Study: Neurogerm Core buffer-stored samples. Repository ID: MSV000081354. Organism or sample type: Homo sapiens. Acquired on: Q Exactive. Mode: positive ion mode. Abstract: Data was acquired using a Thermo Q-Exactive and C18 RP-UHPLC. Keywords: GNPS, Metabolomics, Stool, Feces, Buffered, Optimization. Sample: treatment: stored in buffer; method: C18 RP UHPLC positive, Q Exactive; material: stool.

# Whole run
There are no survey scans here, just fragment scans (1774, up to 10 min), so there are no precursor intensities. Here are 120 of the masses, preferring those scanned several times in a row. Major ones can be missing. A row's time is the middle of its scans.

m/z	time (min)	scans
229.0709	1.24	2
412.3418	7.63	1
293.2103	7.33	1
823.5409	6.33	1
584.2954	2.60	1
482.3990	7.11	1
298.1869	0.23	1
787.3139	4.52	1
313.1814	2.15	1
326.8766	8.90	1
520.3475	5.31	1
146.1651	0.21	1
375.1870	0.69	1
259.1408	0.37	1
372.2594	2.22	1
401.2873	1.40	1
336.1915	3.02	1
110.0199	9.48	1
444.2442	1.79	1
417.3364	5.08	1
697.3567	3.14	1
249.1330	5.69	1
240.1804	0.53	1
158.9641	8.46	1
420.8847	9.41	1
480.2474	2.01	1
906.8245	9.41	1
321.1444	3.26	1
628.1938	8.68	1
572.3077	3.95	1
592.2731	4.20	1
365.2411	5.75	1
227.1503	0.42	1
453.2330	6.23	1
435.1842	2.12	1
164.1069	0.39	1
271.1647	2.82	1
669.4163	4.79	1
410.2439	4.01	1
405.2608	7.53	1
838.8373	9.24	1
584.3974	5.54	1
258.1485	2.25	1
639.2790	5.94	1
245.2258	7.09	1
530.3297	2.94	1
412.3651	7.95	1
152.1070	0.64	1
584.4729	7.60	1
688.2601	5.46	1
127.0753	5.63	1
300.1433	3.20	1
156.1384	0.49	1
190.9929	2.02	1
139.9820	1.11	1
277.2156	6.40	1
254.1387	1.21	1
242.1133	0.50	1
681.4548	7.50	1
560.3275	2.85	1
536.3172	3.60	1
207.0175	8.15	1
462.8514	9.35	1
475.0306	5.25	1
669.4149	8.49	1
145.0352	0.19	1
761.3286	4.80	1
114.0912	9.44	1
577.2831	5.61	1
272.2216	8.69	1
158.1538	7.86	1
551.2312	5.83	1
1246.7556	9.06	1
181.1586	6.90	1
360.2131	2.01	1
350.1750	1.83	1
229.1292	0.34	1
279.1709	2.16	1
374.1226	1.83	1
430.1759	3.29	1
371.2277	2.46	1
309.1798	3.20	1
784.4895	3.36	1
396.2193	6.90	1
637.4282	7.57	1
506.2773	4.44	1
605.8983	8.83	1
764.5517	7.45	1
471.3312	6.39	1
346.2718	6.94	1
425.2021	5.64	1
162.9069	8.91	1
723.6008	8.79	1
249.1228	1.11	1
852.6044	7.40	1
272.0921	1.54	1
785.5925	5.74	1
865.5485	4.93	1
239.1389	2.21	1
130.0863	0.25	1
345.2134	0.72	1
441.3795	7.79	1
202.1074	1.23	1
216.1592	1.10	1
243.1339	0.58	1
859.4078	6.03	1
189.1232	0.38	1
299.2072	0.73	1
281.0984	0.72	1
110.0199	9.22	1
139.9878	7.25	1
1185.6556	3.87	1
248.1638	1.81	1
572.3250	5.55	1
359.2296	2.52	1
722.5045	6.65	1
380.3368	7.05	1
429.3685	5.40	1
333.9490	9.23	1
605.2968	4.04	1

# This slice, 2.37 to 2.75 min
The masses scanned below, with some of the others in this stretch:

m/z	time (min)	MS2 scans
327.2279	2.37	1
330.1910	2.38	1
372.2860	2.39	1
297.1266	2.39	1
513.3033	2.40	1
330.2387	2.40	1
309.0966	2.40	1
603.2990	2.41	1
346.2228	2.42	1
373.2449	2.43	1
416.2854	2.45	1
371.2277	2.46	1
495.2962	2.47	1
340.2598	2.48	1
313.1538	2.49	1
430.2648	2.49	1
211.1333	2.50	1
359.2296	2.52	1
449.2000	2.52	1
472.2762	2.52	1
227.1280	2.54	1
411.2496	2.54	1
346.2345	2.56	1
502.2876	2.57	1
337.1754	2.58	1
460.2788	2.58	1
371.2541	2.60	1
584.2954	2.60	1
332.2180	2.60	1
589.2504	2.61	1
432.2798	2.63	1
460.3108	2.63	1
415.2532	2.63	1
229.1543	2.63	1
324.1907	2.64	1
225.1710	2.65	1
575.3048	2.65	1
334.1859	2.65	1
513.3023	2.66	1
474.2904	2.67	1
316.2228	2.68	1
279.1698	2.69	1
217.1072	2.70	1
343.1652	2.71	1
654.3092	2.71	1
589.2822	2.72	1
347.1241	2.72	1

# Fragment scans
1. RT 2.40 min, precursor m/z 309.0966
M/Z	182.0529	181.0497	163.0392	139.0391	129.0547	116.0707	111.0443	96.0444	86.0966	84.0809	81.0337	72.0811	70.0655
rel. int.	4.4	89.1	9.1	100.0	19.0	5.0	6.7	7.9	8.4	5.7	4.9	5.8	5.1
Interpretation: Best ion formula, uncertain: C15H17O7+.
Peaks: 81.0337 C5H5O+ | 111.0443 C6H7O2+ loss of C9H10O5 | 129.0547 C6H9O3+ loss of C9H8O4 | 139.0391 C7H7O3+ loss of C8H10O4 | 163.0392 C9H7O3+ loss of C6H10O4 | 181.0497 C9H9O4+ loss of C6H8O3

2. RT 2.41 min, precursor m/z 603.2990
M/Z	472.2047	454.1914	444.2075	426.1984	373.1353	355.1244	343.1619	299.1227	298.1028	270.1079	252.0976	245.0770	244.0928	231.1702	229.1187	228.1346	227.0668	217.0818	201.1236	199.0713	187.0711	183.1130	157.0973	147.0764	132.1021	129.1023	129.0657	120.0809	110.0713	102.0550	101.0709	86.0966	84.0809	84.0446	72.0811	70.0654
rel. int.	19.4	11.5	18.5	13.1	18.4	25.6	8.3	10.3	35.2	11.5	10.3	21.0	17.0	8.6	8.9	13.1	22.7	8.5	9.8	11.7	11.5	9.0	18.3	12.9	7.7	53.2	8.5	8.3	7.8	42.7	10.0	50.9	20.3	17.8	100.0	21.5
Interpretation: Low-mass fragments fit 157.0973 C7H13N2O2+, 147.0764 C5H11N2O3+, 132.1021 C6H14NO2+, 129.1023 C6H13N2O+, 129.0657 C5H9N2O2+, 120.0809 C8H10N+, 110.0713 C5H8N3+, 102.0550 C4H8NO2+, 101.0709 C4H9N2O+, 86.0966 C5H12N+, 84.0809 C5H10N+, 84.0446 C4H6NO+, 72.0811 C4H10N+, 70.0654 C4H8N+. No confident formula. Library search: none.

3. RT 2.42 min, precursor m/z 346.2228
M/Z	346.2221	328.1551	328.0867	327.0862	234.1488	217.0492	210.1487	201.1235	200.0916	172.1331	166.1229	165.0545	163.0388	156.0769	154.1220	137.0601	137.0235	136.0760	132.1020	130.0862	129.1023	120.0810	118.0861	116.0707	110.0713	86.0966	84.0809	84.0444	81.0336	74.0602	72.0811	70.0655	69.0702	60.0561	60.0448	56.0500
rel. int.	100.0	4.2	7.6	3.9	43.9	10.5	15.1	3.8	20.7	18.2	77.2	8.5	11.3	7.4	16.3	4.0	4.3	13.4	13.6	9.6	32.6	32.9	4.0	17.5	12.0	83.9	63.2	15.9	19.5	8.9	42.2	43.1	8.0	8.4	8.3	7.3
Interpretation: Best ion formula, uncertain: C17H32NO6+. The call may need more than this one scan.
Peaks: 69.0702 C5H9+ | 81.0336 C5H5O+ | 137.0235 C7H5O3+ | 137.0601 C8H9O2+ | 154.1220 C9H16NO+ loss of C8H16O5 | 163.0388 C9H7O3+ | 165.0545 C9H9O3+ | 166.1229 C10H16NO+ loss of C7H16O5 | 172.1331 C9H18NO2+ loss of C8H14O4 | 200.0916 C9H14NO4+ loss of C8H18O2 | 210.1487 C12H20NO2+ loss of C5H12O4 | 234.1488 C14H20NO2+ | 346.2221 C17H32NO6+ (precursor)

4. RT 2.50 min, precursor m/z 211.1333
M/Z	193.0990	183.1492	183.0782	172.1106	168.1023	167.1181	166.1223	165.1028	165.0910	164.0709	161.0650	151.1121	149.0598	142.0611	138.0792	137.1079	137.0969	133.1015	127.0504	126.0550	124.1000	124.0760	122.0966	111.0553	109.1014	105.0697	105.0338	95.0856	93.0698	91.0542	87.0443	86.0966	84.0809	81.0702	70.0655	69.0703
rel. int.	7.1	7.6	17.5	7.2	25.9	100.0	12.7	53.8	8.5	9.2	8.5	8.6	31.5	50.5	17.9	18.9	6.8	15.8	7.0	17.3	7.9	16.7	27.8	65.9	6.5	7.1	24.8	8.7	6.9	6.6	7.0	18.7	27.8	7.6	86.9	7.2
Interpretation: Low-mass fragments fit 168.1023 C9H14NO2+, 167.1181 C9H15N2O+, 165.1028 C9H13N2O+, 151.1121 C10H15O+, 142.0611 C5H8N3O2+, 137.1079 C8H13N2+, 133.1015 C10H13+, 109.1014 C8H13+, 105.0697 C8H9+, 95.0856 C7H11+, 93.0698 C7H9+, 91.0542 C7H7+, 87.0443 C4H7O2+, 86.0966 C5H12N+, 81.0702 C6H9+, 69.0703 C5H9+. No confident formula. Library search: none.

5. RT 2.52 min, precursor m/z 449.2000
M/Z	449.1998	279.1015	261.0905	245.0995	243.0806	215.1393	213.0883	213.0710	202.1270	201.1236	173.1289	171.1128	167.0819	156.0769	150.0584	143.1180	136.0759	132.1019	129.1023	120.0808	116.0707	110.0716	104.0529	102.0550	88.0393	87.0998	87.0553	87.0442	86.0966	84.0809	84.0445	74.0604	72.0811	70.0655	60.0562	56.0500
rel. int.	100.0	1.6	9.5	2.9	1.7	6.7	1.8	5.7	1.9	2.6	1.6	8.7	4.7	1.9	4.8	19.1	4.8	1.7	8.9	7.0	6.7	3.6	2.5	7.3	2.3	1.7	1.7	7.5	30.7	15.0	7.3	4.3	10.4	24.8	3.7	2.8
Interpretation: Low-mass fragments fit 171.1128 C8H15N2O2+, 167.0819 C8H11N2O2+, 156.0769 C6H10N3O2+, 143.1180 C7H15N2O+, 136.0759 C8H10NO+, 132.1019 C6H14NO2+, 129.1023 C6H13N2O+, 120.0808 C8H10N+, 116.0707 C5H10NO2+, 102.0550 C4H8NO2+, 88.0393 C3H6NO2+, 87.0553 C3H7N2O+, 87.0442 C4H7O2+, 86.0966 C5H12N+, 84.0809 C5H10N+, 84.0445 C4H6NO+, 74.0604 C3H8NO+, 72.0811 C4H10N+, 70.0655 C4H8N+, 56.0500 C3H6N+. No confident formula. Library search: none.

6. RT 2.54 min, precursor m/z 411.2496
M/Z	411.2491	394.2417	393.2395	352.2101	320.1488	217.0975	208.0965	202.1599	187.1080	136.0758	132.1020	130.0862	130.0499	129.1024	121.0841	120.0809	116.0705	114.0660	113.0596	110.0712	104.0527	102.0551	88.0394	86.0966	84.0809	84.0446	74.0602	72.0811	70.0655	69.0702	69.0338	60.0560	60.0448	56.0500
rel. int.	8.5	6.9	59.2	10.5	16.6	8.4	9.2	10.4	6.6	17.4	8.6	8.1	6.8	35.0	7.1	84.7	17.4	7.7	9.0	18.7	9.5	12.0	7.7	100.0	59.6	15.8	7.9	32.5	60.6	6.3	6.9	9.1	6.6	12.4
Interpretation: Precursor loses H2O to 393.2395. Tentative formulas, best first: C22H31N6O2+ 0.57; C21H35N2O6+ 0.43. Top candidate: [M+H]+ of C22H30N6O2. Assuming C22H31N6O2+: fragments: 393.2395 C22H29N6O+, 217.0975 C12H13N2O2+, 202.1599 C14H20N+, 136.0758 C8H10NO+, 132.1020 C6H14NO2+, 130.0862 C6H12NO2+, 129.1024 C6H13N2O+, 120.0809 C8H10N+, 116.0705 C5H10NO2+, 114.0660 C4H8N3O+, 113.0596 C6H9O2+, 110.0712 C5H8N3+, 102.0551 C4H8NO2+, 88.0394 C3H6NO2+, 86.0966 C5H12N+, 84.0809 C5H10N+, 84.0446 C4H6NO+, 74.0602 C3H8NO+, 72.0811 C4H10N+, 70.0655 C4H8N+, 69.0702 C5H9+, 69.0338 C4H5O+, 60.0448 C2H6NO+, 56.0500 C3H6N+. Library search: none.

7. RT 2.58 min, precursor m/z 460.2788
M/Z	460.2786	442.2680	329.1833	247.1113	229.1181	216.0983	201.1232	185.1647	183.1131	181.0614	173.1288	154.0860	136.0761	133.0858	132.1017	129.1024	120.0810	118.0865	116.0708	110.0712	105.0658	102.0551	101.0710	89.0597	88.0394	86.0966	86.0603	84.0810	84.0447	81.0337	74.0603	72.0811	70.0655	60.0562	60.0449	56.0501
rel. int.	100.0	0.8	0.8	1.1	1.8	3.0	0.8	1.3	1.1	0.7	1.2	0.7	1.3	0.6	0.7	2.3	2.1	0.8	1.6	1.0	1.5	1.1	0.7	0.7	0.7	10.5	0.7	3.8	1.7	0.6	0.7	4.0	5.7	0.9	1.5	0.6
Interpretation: Best ion formula, uncertain: C20H38N5O7+. This scan alone may not settle the call.
Peaks: 56.0501 C3H6N+ | 60.0449 C2H6NO+ | 70.0655 C4H8N+ | 72.0811 C4H10N+ | 74.0603 C3H8NO+ | 81.0337 C5H5O+ | 84.0447 C4H6NO+ | 84.0810 C5H10N+ | 86.0603 C4H8NO+ | 86.0966 C5H12N+ | 88.0394 C3H6NO2+ | 89.0597 C4H9O2+ | 101.0710 C4H9N2O+ | 102.0551 C4H8NO2+ | 105.0658 C3H9N2O2+ | 110.0712 C5H8N3+ | 116.0708 C5H10NO2+ | 118.0865 C5H12NO2+ | 120.0810 C8H10N+ | 129.1024 C6H13N2O+ | 132.1017 C6H14NO2+ | 133.0858 C6H13O3+ | 136.0761 C8H10NO+ | 154.0860 C8H12NO2+ | 173.1288 C8H17N2O2+ | 181.0614 C8H9N2O3+ | 183.1131 C9H15N2O2+ | 185.1647 C10H21N2O+ | 201.1232 C9H17N2O3+ | 216.0983 C8H14N3O4+ | 229.1181 C10H17N2O4+ | 442.2680 C20H36N5O6+ loss of H2O | 460.2786 C20H38N5O7+ (precursor)

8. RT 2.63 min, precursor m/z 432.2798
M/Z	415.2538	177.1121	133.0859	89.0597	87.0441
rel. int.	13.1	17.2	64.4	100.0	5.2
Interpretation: Likely Nonaethylene glycol, OCCOCCOCCOCCOCCOCCOCCOCCOCCO (C18H38O10, [M+NH4]+). Likely class: Organooxygen compounds.
Peaks: 87.0441 C4H7O2+ | 89.0597 C4H9O2+ (piece *CCOCCO) | 133.0859 C6H13O3+ (piece *CCOCCOCCO) | 177.1121 C8H17O4+ (piece *CCOCCOCCOCCO) | 415.2538 C18H39O10+ loss of NH3
Ranked candidates for C18H38O10 [M+NH4]+: 0.88 Nonaethylene glycol, OCCOCCOCCOCCOCCOCCOCCOCCOCCO | 0.12 none of these

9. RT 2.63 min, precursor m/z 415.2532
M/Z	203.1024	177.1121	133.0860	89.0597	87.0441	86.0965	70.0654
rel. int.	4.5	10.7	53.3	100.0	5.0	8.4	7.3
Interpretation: Elutes with scan 8, and the two masses fit one molecule, C18H38O10, as [M+NH4]+ there and [M+H]+ here. C18H38O10, [M+H]+: Nonaethylene glycol or an isomer (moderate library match). OCCOCCOCCOCCOCCOCCOCCOCCOCCO. (Organic oxygen compounds / Organooxygen compounds).
Peaks: 87.0441 C4H7O2+ | 89.0597 C4H9O2+ | 133.0860 C6H13O3+ | 177.1121 C8H17O4+

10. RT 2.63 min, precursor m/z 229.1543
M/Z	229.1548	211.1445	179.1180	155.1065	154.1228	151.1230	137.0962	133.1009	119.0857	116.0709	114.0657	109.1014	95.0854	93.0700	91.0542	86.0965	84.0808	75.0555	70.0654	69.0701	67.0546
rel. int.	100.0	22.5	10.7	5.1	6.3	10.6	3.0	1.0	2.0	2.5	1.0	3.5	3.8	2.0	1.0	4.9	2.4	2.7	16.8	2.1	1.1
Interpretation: The ion is C11H21N2O3+.
Peaks: 67.0546 C5H7+ loss of C6H14N2O3 | 69.0701 C5H9+ loss of C6H12N2O3 | 70.0654 C4H8N+ loss of C7H13NO3 | 75.0555 C2H7N2O+ loss of C9H14O2 | 84.0808 C5H10N+ loss of C6H11NO3 | 86.0965 C5H12N+ loss of C6H9NO3 | 91.0542 C7H7+ | 93.0700 C7H9+ loss of C4H12N2O3 | 95.0854 C7H11+ loss of C4H10N2O3 | 109.1014 C8H13+ loss of C3H8N2O3 | 116.0709 C5H10NO2+ loss of C6H11NO | 119.0857 C9H11+ | 133.1009 C10H13+ | 137.0962 C9H13O+ loss of C2H8N2O2 | 151.1230 C9H15N2+ loss of C2H6O3 | 154.1228 C9H16NO+ loss of C2H5NO2 | 155.1065 C9H15O2+ loss of C2H6N2O | 179.1180 C10H15N2O+ | 211.1445 C11H19N2O2+ loss of H2O | 229.1548 C11H21N2O3+ (precursor)

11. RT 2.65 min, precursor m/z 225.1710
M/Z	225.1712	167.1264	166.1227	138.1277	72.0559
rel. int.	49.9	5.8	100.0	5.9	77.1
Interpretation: Tentative formulas, best first: C11H21N4O+ 0.76. Top candidate: [M+H]+ of C11H20N4O. Assuming C11H21N4O+: assigned product ions: 166.1227 C10H16NO+, 138.1277 C9H16N+. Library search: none.

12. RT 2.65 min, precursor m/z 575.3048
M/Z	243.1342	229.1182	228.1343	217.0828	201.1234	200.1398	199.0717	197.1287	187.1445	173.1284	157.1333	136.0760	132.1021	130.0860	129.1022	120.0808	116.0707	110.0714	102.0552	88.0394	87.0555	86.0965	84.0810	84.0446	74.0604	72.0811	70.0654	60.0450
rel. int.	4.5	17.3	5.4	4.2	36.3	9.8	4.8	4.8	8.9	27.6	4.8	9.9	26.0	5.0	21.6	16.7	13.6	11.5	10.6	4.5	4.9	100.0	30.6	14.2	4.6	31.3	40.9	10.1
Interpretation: Best ion formula, uncertain: C24H43N6O10+. The call may need more than this one scan.
Peaks: 60.0450 C2H6NO+ | 70.0654 C4H8N+ | 72.0811 C4H10N+ | 74.0604 C3H8NO+ | 84.0446 C4H6NO+ | 84.0810 C5H10N+ | 86.0965 C5H12N+ | 87.0555 C3H7N2O+ | 88.0394 C3H6NO2+ | 102.0552 C4H8NO2+ | 110.0714 C5H8N3+ | 116.0707 C5H10NO2+ | 120.0808 C8H10N+ | 129.1022 C6H13N2O+ | 130.0860 C6H12NO2+ | 132.1021 C6H14NO2+ | 136.0760 C8H10NO+ | 157.1333 C8H17N2O+ | 173.1284 C8H17N2O2+ | 187.1445 C9H19N2O2+ | 197.1287 C10H17N2O2+ | 200.1398 C9H18N3O2+ | 201.1234 C9H17N2O3+ | 228.1343 C10H18N3O3+ | 229.1182 C10H17N2O4+

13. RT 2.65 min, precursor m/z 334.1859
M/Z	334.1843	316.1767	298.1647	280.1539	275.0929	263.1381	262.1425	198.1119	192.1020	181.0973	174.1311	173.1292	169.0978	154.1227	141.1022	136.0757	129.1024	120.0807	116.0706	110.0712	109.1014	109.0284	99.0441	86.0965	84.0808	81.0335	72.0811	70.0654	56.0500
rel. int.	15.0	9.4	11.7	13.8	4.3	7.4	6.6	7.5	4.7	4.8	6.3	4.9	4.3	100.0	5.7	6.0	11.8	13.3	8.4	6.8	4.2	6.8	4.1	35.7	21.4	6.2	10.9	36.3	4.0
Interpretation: Likely formula C15H27NO7 ([M+H]+, ion C15H28NO7+).
Peaks: 56.0500 C3H6N+ | 70.0654 C4H8N+ | 72.0811 C4H10N+ | 81.0335 C5H5O+ | 84.0808 C5H10N+ | 86.0965 C5H12N+ | 99.0441 C5H7O2+ | 109.0284 C6H5O2+ | 109.1014 C8H13+ | 116.0706 C5H10NO2+ | 120.0807 C8H10N+ | 136.0757 C8H10NO+ | 154.1227 C9H16NO+ loss of C6H12O6 | 198.1119 C10H16NO3+ loss of C5H12O4 | 280.1539 C15H22NO4+ loss of 3 H2O | 298.1647 C15H24NO5+ loss of 2 H2O | 316.1767 C15H26NO6+ loss of H2O | 334.1843 C15H28NO7+ (precursor)

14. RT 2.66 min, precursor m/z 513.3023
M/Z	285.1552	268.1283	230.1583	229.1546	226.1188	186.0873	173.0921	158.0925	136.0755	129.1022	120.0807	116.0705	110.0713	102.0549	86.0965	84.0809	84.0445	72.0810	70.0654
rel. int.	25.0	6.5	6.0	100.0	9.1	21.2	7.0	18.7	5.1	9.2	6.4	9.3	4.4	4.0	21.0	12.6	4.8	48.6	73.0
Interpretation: Low-mass fragments fit 173.0921 C7H13N2O3+, 158.0925 C6H12N3O2+, 129.1022 C6H13N2O+, 120.0807 C8H10N+, 116.0705 C5H10NO2+, 86.0965 C5H12N+, 84.0809 C5H10N+, 72.0810 C4H10N+, 70.0654 C4H8N+. Tentative formulas, best first: C23H41N6O7+ 0.19. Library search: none.

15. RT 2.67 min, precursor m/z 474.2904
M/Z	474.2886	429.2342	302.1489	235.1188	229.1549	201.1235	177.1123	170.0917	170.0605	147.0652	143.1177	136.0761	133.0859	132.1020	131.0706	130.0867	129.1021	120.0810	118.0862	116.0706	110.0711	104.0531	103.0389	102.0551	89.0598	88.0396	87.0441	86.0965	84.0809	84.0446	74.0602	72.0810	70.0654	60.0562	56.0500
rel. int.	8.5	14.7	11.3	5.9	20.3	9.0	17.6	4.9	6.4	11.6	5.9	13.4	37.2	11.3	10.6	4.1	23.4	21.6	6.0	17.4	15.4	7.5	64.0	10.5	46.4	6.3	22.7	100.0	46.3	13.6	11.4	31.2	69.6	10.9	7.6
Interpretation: The ion is C20H44NO11+.
Peaks: 87.0441 C4H7O2+ | 89.0598 C4H9O2+ | 103.0389 C4H7O3+ | 131.0706 C6H11O3+ | 133.0859 C6H13O3+ | 147.0652 C6H11O4+ | 170.0605 C11H8NO+ | 177.1123 C8H17O4+ | 429.2342 C18H37O11+ loss of C2H7N | 474.2886 C20H44NO11+ (precursor)

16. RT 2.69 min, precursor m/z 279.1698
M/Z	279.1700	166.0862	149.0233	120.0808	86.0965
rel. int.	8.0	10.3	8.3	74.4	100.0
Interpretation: Putatively H-Leu-Phe-OH (C15H22N2O3, [M+H]+): CC(C)CC(N)C(=O)NC(Cc1ccccc1)C(=O)O Stereochemistry is not determined. Belongs to Carboxylic acids and derivatives.
Peaks: 86.0965 C5H12N+ loss of C10H11NO3 | 120.0808 C8H10N+ loss of C7H13NO3 | 149.0233 C8H5O3+ loss of C7H18N2 | 166.0862 C9H12NO2+ loss of C6H11NO | 279.1700 C15H23N2O3+ (precursor)

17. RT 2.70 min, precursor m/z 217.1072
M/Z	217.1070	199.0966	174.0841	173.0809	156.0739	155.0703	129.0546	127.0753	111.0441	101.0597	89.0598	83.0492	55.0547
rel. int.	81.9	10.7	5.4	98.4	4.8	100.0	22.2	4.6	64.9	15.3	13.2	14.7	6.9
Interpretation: The ion is C10H17O5+.
Peaks: 55.0547 C4H7+ loss of C6H10O5 | 83.0492 C5H7O+ loss of C5H10O4 | 89.0598 C4H9O2+ loss of C6H8O3 | 101.0597 C5H9O2+ loss of C5H8O3 | 111.0441 C6H7O2+ loss of C4H10O3 | 127.0753 C7H11O2+ loss of C3H6O3 | 129.0546 C6H9O3+ loss of C4H8O2 | 155.0703 C8H11O3+ loss of C2H6O2 | 173.0809 C8H13O4+ loss of C2H4O | 199.0966 C10H15O4+ loss of H2O | 217.1070 C10H17O5+ (precursor)

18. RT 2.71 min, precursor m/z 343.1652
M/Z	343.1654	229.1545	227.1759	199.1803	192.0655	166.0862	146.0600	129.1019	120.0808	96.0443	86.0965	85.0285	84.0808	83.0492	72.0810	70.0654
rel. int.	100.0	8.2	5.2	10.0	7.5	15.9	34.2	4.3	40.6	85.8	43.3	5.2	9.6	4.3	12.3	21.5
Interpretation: Best formula C19H22N2O4 as [M+H]+; not identified further.
Peaks: 70.0654 C4H8N+ | 72.0810 C4H10N+ | 83.0492 C5H7O+ | 84.0808 C5H10N+ | 85.0285 C4H5O2+ | 86.0965 C5H12N+ | 96.0443 C5H6NO+ | 120.0808 C8H10N+ | 129.1019 C6H13N2O+ | 146.0600 C9H8NO+ loss of C10H15NO3 | 166.0862 C9H12NO2+ loss of C10H11NO2 | 192.0655 C10H10NO3+ loss of C9H13NO | 343.1654 C19H23N2O4+ (precursor)

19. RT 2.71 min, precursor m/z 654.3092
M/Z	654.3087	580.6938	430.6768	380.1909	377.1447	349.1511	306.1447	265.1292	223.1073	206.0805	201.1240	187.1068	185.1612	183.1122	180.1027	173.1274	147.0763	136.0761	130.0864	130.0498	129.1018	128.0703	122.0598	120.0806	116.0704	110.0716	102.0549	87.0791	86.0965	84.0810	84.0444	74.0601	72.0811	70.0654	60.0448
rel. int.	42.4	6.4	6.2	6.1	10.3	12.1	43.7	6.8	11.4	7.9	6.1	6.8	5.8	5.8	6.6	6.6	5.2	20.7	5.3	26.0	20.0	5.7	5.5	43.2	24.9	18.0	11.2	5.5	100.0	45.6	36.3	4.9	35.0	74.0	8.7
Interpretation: Low-mass fragments fit 147.0763 C5H11N2O3+, 136.0761 C8H10NO+, 130.0864 C6H12NO2+, 130.0498 C5H8NO3+, 120.0806 C8H10N+, 116.0704 C5H10NO2+, 102.0549 C4H8NO2+, 86.0965 C5H12N+, 84.0810 C5H10N+, 84.0444 C4H6NO+, 72.0811 C4H10N+, 70.0654 C4H8N+, 60.0448 C2H6NO+. No confident formula. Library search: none.

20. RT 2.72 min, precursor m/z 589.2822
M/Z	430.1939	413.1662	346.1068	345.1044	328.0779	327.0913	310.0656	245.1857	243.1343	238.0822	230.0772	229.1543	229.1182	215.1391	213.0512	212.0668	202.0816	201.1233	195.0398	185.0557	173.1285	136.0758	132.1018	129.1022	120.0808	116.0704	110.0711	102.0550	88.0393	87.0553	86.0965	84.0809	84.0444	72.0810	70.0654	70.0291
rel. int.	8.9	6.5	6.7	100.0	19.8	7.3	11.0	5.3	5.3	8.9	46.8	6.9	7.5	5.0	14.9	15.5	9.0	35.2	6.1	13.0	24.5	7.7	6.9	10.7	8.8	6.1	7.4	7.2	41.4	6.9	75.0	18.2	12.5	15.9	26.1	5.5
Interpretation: Low-mass fragments fit 173.1285 C8H17N2O2+, 136.0758 C8H10NO+, 132.1018 C6H14NO2+, 129.1022 C6H13N2O+, 120.0808 C8H10N+, 116.0704 C5H10NO2+, 110.0711 C5H8N3+, 102.0550 C4H8NO2+, 88.0393 C3H6NO2+, 87.0553 C3H7N2O+, 86.0965 C5H12N+, 84.0809 C5H10N+, 84.0444 C4H6NO+, 72.0810 C4H10N+, 70.0654 C4H8N+, 70.0291 C3H4NO+. No confident formula. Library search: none.

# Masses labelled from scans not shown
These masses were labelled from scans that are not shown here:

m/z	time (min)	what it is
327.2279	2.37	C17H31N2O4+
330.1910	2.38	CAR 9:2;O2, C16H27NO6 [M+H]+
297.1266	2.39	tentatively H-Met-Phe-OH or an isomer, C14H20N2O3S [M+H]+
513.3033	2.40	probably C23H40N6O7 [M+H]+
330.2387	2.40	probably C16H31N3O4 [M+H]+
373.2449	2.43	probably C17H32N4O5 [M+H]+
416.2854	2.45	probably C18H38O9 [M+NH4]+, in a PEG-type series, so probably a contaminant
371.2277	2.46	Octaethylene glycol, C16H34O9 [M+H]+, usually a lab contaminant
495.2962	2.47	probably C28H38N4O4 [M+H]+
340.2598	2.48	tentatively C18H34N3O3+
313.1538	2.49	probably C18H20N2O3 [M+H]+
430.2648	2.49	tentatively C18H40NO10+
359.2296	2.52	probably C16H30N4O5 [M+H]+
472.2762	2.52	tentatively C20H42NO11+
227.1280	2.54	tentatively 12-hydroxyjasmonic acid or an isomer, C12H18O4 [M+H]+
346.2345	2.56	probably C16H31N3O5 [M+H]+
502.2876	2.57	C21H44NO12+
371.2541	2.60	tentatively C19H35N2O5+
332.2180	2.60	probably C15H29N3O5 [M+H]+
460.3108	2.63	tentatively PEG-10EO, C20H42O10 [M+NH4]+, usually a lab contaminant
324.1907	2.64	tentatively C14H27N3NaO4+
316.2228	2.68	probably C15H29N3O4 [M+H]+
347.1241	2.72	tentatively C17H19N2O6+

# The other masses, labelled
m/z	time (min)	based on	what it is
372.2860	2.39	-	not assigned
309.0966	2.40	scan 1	tentatively C15H17O7+
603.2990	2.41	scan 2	not assigned
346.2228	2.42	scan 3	tentatively C17H32NO6+
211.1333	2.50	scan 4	not assigned
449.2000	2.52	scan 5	not assigned
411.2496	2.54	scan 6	not assigned
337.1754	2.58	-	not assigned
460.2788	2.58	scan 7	tentatively C20H38N5O7+
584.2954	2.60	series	probably an ethoxylated polymer, in a series 44.026 Da apart in neutral mass
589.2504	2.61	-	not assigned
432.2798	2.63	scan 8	likely Nonaethylene glycol, C18H38O10 [M+NH4]+, usually a lab contaminant
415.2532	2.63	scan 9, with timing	probably [M+H]+ of the molecule that gives 432.2798 (likely Nonaethylene glycol), usually a lab contaminant
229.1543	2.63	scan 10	C11H21N2O3+
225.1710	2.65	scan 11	not assigned
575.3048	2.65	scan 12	tentatively C24H43N6O10+
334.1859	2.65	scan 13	probably C15H27NO7 [M+H]+
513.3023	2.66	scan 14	not assigned
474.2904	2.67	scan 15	C20H44NO11+
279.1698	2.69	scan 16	putatively H-Leu-Phe-OH or an isomer, C15H22N2O3 [M+H]+
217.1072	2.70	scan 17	C10H17O5+
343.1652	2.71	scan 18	probably C19H22N2O4 [M+H]+
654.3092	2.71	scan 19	not assigned
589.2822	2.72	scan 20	not assigned

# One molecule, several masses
- At 2.63 min, 2 masses probably come from one molecule, likely Nonaethylene glycol (C18H38O10), usually a lab contaminant: 432.2798 [M+NH4]+ and 415.2532 [M+H]+.